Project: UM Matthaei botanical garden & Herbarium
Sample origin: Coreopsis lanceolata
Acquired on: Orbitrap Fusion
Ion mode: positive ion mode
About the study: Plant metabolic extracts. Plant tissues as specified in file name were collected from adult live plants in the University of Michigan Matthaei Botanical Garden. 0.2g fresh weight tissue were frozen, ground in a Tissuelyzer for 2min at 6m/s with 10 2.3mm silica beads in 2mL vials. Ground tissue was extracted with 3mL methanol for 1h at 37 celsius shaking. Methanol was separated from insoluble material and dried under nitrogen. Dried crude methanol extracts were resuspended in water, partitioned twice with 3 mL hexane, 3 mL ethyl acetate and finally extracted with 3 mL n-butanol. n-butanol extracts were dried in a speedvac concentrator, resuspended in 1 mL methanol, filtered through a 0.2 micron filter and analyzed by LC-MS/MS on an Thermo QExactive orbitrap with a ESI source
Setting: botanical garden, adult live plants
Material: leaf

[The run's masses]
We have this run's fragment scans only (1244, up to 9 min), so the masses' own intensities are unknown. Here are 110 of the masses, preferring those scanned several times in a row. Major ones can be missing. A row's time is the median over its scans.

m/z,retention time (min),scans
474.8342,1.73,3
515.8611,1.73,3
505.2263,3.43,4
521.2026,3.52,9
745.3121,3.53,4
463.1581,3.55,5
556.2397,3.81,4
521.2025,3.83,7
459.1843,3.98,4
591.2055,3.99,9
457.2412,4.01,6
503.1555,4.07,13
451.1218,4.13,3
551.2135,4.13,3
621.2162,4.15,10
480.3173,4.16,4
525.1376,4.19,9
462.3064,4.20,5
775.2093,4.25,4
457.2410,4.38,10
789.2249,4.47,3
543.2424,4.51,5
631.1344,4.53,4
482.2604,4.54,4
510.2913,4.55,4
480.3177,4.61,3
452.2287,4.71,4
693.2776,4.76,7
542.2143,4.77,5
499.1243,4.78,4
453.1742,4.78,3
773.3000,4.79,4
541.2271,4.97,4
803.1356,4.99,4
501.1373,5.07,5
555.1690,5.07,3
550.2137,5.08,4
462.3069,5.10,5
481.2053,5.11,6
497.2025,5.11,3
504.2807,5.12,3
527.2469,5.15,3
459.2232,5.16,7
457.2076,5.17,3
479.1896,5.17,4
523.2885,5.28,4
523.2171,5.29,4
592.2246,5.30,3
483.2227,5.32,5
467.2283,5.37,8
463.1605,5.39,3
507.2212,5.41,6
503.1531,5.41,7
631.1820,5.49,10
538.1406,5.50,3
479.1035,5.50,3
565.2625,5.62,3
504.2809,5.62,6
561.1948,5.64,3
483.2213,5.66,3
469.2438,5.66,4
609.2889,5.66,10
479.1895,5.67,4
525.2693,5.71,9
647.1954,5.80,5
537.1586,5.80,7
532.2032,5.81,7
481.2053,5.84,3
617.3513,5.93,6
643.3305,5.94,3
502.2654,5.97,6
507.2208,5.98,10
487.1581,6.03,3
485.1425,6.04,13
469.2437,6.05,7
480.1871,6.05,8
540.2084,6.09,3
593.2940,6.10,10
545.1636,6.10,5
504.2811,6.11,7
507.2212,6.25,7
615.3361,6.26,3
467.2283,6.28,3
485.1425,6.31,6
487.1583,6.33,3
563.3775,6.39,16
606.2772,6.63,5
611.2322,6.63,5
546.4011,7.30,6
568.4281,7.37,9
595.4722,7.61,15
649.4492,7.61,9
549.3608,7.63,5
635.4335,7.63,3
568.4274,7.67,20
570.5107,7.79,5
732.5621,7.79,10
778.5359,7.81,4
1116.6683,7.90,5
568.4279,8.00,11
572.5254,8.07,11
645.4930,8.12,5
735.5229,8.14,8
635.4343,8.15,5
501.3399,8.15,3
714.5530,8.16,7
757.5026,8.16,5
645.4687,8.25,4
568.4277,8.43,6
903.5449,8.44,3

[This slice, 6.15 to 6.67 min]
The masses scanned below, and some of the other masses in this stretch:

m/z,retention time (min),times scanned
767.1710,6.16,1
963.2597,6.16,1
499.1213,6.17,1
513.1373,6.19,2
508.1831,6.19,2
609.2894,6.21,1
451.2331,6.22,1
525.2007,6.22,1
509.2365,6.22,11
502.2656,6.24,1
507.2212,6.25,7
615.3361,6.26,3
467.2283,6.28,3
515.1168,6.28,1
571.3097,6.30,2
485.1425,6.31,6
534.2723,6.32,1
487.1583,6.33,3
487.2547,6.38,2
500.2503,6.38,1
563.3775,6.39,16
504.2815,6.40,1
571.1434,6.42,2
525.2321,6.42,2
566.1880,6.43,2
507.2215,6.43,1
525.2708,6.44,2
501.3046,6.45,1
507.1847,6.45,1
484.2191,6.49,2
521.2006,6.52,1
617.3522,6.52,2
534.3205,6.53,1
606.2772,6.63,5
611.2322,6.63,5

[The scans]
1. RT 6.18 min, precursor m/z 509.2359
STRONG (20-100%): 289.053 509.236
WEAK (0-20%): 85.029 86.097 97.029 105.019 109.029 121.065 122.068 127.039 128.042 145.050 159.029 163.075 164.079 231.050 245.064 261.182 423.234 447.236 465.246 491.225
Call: Ion C24H38NaO10+, likely [M+Na]+ of C24H38O10; structure open. A better scan would help confirm this. Confidence 0.71.
Peak formulas, by exact mass:
85.029: C4H5O2+
97.029: C5H5O2+
105.019: C3H5O4+
109.029: C6H5O2+
121.065: C8H9O+
127.039: C6H7O3+
145.050: C6H9O4+
159.029: C6H7O5+
163.075: C10H11O2+
231.050: C9H11O7+
245.064: C8H14NaO7+
261.182: C15H26NaO2+
289.053: C9H14NaO9+
447.236: C23H36NaO7+
465.246: C23H38NaO8+
491.225: C24H36NaO9+
509.236: C24H38NaO10+ precursor

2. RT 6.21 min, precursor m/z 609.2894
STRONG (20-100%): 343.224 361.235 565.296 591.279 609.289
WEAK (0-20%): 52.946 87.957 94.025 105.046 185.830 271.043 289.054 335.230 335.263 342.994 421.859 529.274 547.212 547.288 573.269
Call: Ion C29H46NaO12+, likely [M+Na]+ of C29H46O12; structure open. A better scan would help confirm this. Confidence 0.77.
Peak formulas, by exact mass:
271.043: C9H12NaO8+
289.054: C9H14NaO9+
343.224: C20H32NaO3+
361.235: C20H34NaO4+
547.288: C28H44NaO9+
565.296: C28H46NaO10+
591.279: C29H44NaO11+
609.289: C29H46NaO12+ precursor

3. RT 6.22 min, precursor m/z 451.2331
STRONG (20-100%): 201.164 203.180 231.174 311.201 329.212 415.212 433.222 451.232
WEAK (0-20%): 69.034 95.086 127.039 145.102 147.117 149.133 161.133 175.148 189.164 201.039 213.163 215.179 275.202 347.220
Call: Tentative composition C24H35O8+. Confidence 0.77.
Peak formulas, by exact mass:
69.034: C4H5O+
95.086: C7H11+
127.039: C6H7O3+
145.102: C11H13+
147.117: C11H15+
149.133: C11H17+
161.133: C12H17+
175.148: C13H19+
189.164: C14H21+
201.039: C8H9O6+
201.164: C15H21+
203.180: C15H23+
213.163: C16H21+
215.179: C16H23+
231.174: C16H23O+
275.202: C18H27O2+
311.201: C21H27O2+
329.212: C21H29O3+
415.212: C24H31O6+
433.222: C24H33O7+
451.232: C24H35O8+ precursor

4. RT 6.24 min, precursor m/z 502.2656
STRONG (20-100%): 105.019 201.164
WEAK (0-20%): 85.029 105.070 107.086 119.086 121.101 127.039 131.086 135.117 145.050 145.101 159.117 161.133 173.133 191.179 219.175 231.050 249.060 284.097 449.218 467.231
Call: Ion C24H40NO10+, likely [M+NH4]+ of C24H36O10; structure open. Confidence 0.96. Class: Prenol lipids.
Peak formulas, by exact mass:
85.029: C4H5O2+
105.019: C3H5O4+
105.070: C8H9+
107.086: C8H11+
119.086: C9H11+
127.039: C6H7O3+
131.086: C10H11+
135.117: C10H15+
145.050: C6H9O4+
145.101: C11H13+
159.117: C12H15+
161.133: C12H17+
173.133: C13H17+
191.179: C14H23+
201.164: C15H21+
219.175: C15H23O+
231.050: C9H11O7+
249.060: C9H13O8+
284.097: C9H18NO9+
449.218: C24H33O8+

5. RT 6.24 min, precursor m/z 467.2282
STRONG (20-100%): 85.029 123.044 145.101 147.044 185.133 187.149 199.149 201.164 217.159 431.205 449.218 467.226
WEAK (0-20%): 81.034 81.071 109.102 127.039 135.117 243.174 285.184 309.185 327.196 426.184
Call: Appears at about the same time as scan 4, and the two masses fit one molecule, C24H36O10, as [M+NH4]+ there and [M+H-H2O]+ here. That would make the ion C24H35O9+.
Peak formulas, by exact mass:
81.034: C5H5O+
81.071: C6H9+
85.029: C4H5O2+
109.102: C8H13+
123.044: C7H7O2+
127.039: C6H7O3+
135.117: C10H15+
145.101: C11H13+
147.044: C9H7O2+
185.133: C14H17+
187.149: C14H19+
199.149: C15H19+
201.164: C15H21+
217.159: C15H21O+
243.174: C17H23O+
285.184: C19H25O2+
309.185: C21H25O2+
327.196: C21H27O3+
431.205: C24H31O7+
449.218: C24H33O8+
467.226: C24H35O9+ precursor

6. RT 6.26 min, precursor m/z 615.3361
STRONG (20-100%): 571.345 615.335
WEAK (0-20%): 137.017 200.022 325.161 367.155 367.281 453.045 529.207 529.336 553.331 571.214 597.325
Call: Ion C29H52NaO12+, likely [M+Na]+ of C29H52O12; structure open. Confidence 0.84.
Peak formulas, by exact mass:
367.281: C20H40NaO4+
529.336: C26H50NaO9+
571.345: C28H52NaO10+
597.325: C29H50NaO11+
615.335: C29H52NaO12+ precursor

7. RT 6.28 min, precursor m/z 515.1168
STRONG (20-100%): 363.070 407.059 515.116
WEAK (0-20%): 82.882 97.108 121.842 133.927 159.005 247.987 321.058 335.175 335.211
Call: Ion C23H24NaO12+, likely [M+Na]+ of C23H24O12; structure open. Confidence 0.93.
Peak formulas, by exact mass:
159.005: C7H4NaO3+
321.058: C13H14NaO8+
407.059: C16H16NaO11+
515.116: C23H24NaO12+ precursor

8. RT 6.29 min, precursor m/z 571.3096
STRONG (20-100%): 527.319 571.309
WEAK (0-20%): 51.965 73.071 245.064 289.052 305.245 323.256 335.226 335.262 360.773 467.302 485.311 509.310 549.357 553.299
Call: Ion C27H48NaO11+, likely [M+Na]+ of C27H48O11; structure open. Confidence 0.98. Class: Fatty Acyls.
Peak formulas, by exact mass:
245.064: C8H14NaO7+
289.052: C9H14NaO9+
305.245: C18H34NaO2+
323.256: C18H36NaO3+
485.311: C24H46NaO8+
509.310: C26H46NaO8+
527.319: C26H48NaO9+
553.299: C27H46NaO10+
571.309: C27H48NaO11+ precursor

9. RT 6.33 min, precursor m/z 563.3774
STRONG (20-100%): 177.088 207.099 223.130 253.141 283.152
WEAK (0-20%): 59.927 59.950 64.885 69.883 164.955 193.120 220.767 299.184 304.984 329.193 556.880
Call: Candidate ion formulas, none certain: C27H56NaO10+ 0.30. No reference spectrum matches.

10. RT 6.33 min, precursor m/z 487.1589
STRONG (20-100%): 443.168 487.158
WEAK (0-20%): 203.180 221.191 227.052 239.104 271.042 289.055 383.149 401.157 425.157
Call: Ion C23H28NaO10+, likely [M+Na]+ of C23H28O10; structure open. Confidence 0.76.
Peak formulas, by exact mass:
227.052: C8H12NaO6+
239.104: C14H16NaO2+
401.157: C20H26NaO7+
425.157: C22H26NaO7+
443.168: C22H28NaO8+
487.158: C23H28NaO10+ precursor

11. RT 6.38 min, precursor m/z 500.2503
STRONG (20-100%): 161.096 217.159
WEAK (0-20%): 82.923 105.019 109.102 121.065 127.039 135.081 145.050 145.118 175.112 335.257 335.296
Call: Ion C24H38NO10+, likely [M+NH4]+ of C24H34O10; structure open. Confidence 0.98. Class: Prenol lipids.
Peak formulas, by exact mass:
135.081: C9H11O+
161.096: C11H13O+
175.112: C12H15O+
217.159: C15H21O+
335.257: C21H35O3+

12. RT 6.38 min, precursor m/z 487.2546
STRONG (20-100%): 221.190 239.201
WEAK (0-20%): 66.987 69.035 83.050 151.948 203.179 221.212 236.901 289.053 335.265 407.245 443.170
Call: Tentative composition C24H39O10+. This ion alone may not settle the call. Confidence 0.77.
Peak formulas, by exact mass:
203.179: C15H23+
221.190: C15H25O+
239.201: C15H27O2+

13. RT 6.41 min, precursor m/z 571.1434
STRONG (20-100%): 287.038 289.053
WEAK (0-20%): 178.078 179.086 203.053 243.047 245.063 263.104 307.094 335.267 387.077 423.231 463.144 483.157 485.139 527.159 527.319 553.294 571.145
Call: Tentative composition C26H28NaO13+. A better scan would help confirm this. Confidence 0.81.
Peak formulas, by exact mass:
243.047: C8H12NaO7+
245.063: C8H14NaO7+
287.038: C9H12NaO9+
289.053: C9H14NaO9+
307.094: C17H16NaO4+
571.145: C26H28NaO13+ precursor

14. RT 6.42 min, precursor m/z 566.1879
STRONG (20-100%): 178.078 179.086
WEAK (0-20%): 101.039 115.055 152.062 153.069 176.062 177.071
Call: Tentative composition C26H32NO13+. This ion alone may not settle the call. Confidence 0.66.
Peak formulas, by exact mass:
115.055: C9H7+
153.069: C12H9+
178.078: C14H10+•
179.086: C14H11+

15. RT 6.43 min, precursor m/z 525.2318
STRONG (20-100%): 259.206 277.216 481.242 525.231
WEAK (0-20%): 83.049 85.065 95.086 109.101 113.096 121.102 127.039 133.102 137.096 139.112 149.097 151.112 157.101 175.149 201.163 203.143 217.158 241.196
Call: Neutral losses: CO2 to 481.242. Candidate ion formulas, none certain: C26H37O11+ 0.64; C19H42O14P+ 0.16; C21H37N2O13+ 0.09. Top candidate: [M+H]+ of C26H36O11. Assuming C26H37O11+: assigned ions: 481.242 C25H37O9+, 277.216 C18H29O2+, 259.206 C18H27O+, 217.158 C15H21O+, 203.143 C14H19O+, 201.163 C15H21+, 175.149 C13H19+, 151.112 C10H15O+, 137.096 C9H13O+, 133.102 C10H13+, 127.039 C6H7O3+, 121.102 C9H13+, 113.096 C7H13O+, 109.101 C8H13+. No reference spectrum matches.

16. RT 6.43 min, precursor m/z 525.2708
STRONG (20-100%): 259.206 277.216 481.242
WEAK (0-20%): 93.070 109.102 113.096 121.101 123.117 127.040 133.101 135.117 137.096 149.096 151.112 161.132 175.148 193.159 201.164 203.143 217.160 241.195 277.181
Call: Low-mass fragments fit 151.112 C10H15O+, 137.096 C9H13O+, 133.101 C10H13+, 123.117 C9H15+, 121.101 C9H13+, 109.102 C8H13+. Candidate ion formulas, none certain: C27H41O10+ 0.49. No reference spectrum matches.

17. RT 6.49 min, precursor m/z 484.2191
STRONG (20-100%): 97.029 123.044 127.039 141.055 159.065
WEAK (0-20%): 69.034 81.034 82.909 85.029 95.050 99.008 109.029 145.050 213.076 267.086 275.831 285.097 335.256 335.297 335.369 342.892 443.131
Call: Tentative composition C23H34NO10+. Confidence 0.69.
Peak formulas, by exact mass:
97.029: C5H5O2+
99.008: C4H3O3+
109.029: C6H5O2+
123.044: C7H7O2+
127.039: C6H7O3+
141.055: C7H9O3+
145.050: C6H9O4+
159.065: C7H11O4+
213.076: C10H13O5+
267.086: C13H15O6+
285.097: C13H17O7+

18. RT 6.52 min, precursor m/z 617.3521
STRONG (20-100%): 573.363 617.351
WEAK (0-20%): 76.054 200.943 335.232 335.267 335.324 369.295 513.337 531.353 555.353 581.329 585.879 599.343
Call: Ion C29H54NaO12+, likely [M+Na]+ of C29H54O12; structure open. Confidence 0.73.
Peak formulas, by exact mass:
555.353: C28H52NaO9+
573.363: C28H54NaO10+
599.343: C29H52NaO11+
617.351: C29H54NaO12+ precursor

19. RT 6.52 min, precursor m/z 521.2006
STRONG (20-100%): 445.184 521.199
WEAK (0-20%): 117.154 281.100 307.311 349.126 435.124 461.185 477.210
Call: Tentative composition C24H34NaO11+. Confidence 0.73.
Peak formulas, by exact mass:
349.126: C16H22NaO7+
445.184: C22H30NaO8+
521.199: C24H34NaO11+ precursor

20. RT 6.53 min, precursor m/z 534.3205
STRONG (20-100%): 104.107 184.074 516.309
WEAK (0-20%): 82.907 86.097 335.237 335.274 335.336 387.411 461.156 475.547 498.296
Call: Likely the lipid PC 18:2 (C26H48NO8P, [M+H]+). Confidence 0.87.
Peak formulas, by exact mass:
86.097: C5H12N+
104.107: C5H14NO+
184.074: C5H15NO4P+
335.274: C25H35+
498.296: C26H45NO6P+
516.309: C26H47NO7P+

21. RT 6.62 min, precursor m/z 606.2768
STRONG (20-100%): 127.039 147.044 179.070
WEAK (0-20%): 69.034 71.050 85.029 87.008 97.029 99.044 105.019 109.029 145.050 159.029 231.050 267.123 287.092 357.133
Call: Candidate ion formulas, none certain: C27H44NO14+ 0.68. Top candidate: [M+NH4]+ of C27H40O14. Assuming C27H44NO14+: peaks explained: 267.123 C14H19O5+, 231.050 C9H11O7+, 179.070 C10H11O3+, 159.029 C6H7O5+, 147.044 C9H7O2+, 145.050 C6H9O4+, 127.039 C6H7O3+, 109.029 C6H5O2+, 105.019 C3H5O4+, 97.029 C5H5O2+, 85.029 C4H5O2+, 71.050 C4H7O+. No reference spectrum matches.

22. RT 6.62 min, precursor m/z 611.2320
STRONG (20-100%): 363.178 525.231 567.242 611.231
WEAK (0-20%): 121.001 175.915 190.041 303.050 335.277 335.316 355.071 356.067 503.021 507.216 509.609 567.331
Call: Neutral losses: CO2 to 567.242, C3H2O3 to 525.231. Formula: undetermined. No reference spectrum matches.

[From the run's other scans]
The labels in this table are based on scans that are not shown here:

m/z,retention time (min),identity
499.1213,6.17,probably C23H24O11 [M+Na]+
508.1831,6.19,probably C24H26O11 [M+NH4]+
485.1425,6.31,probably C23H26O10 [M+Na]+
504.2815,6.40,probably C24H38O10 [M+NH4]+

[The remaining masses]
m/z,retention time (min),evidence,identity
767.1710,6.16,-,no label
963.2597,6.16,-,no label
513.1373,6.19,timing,probably [M+Na]+ of the molecule that gives 508.1831 (C24H26O11)
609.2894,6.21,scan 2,probably C29H46O12 [M+Na]+
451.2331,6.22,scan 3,tentatively C24H35O8+
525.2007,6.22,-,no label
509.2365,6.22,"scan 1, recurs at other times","probably C24H38O10 [M+Na]+ (perhaps background, or a peak's tail)"
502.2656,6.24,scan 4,probably C24H36O10 [M+NH4]+
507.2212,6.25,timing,probably [M+Na]+ of the molecule that gives 502.2656 (C24H36O10)
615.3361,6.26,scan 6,probably C29H52O12 [M+Na]+
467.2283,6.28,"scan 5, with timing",probably [M+H-H2O]+ of the molecule that gives 502.2656 (C24H36O10)
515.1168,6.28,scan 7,probably C23H24O12 [M+Na]+
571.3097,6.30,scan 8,probably C27H48O11 [M+Na]+
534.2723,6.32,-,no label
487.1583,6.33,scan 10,probably C23H28O10 [M+Na]+
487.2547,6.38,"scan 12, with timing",probably [M+H]+ of the molecule that gives 504.2815 (C24H38O10)
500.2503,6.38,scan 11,probably C24H34O10 [M+NH4]+
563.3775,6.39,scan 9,no label
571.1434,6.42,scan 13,tentatively C26H28NaO13+
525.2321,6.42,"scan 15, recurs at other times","no label (perhaps background, or a peak's tail)"
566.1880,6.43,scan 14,tentatively C26H32NO13+
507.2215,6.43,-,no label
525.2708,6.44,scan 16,no label
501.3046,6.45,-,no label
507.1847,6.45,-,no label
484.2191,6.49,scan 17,tentatively C23H34NO10+
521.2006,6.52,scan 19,tentatively C24H34NaO11+
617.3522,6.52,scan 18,probably C29H54O12 [M+Na]+
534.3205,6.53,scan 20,"likely PC 18:2, C26H48NO8P [M+H]+"
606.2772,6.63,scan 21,no label
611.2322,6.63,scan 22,no label

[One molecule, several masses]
- At 6.19 min, 2 masses probably come from one molecule, C24H26O11: 508.1831 [M+NH4]+ and 513.1373 [M+Na]+.
- At 6.24 min, 3 masses probably come from one molecule, C24H36O10: 502.2656 [M+NH4]+, 507.2212 [M+Na]+ and 467.2283 [M+H-H2O]+.
- At 6.40 min, 2 masses probably come from one molecule, C24H38O10: 504.2815 [M+NH4]+ and 487.2547 [M+H]+.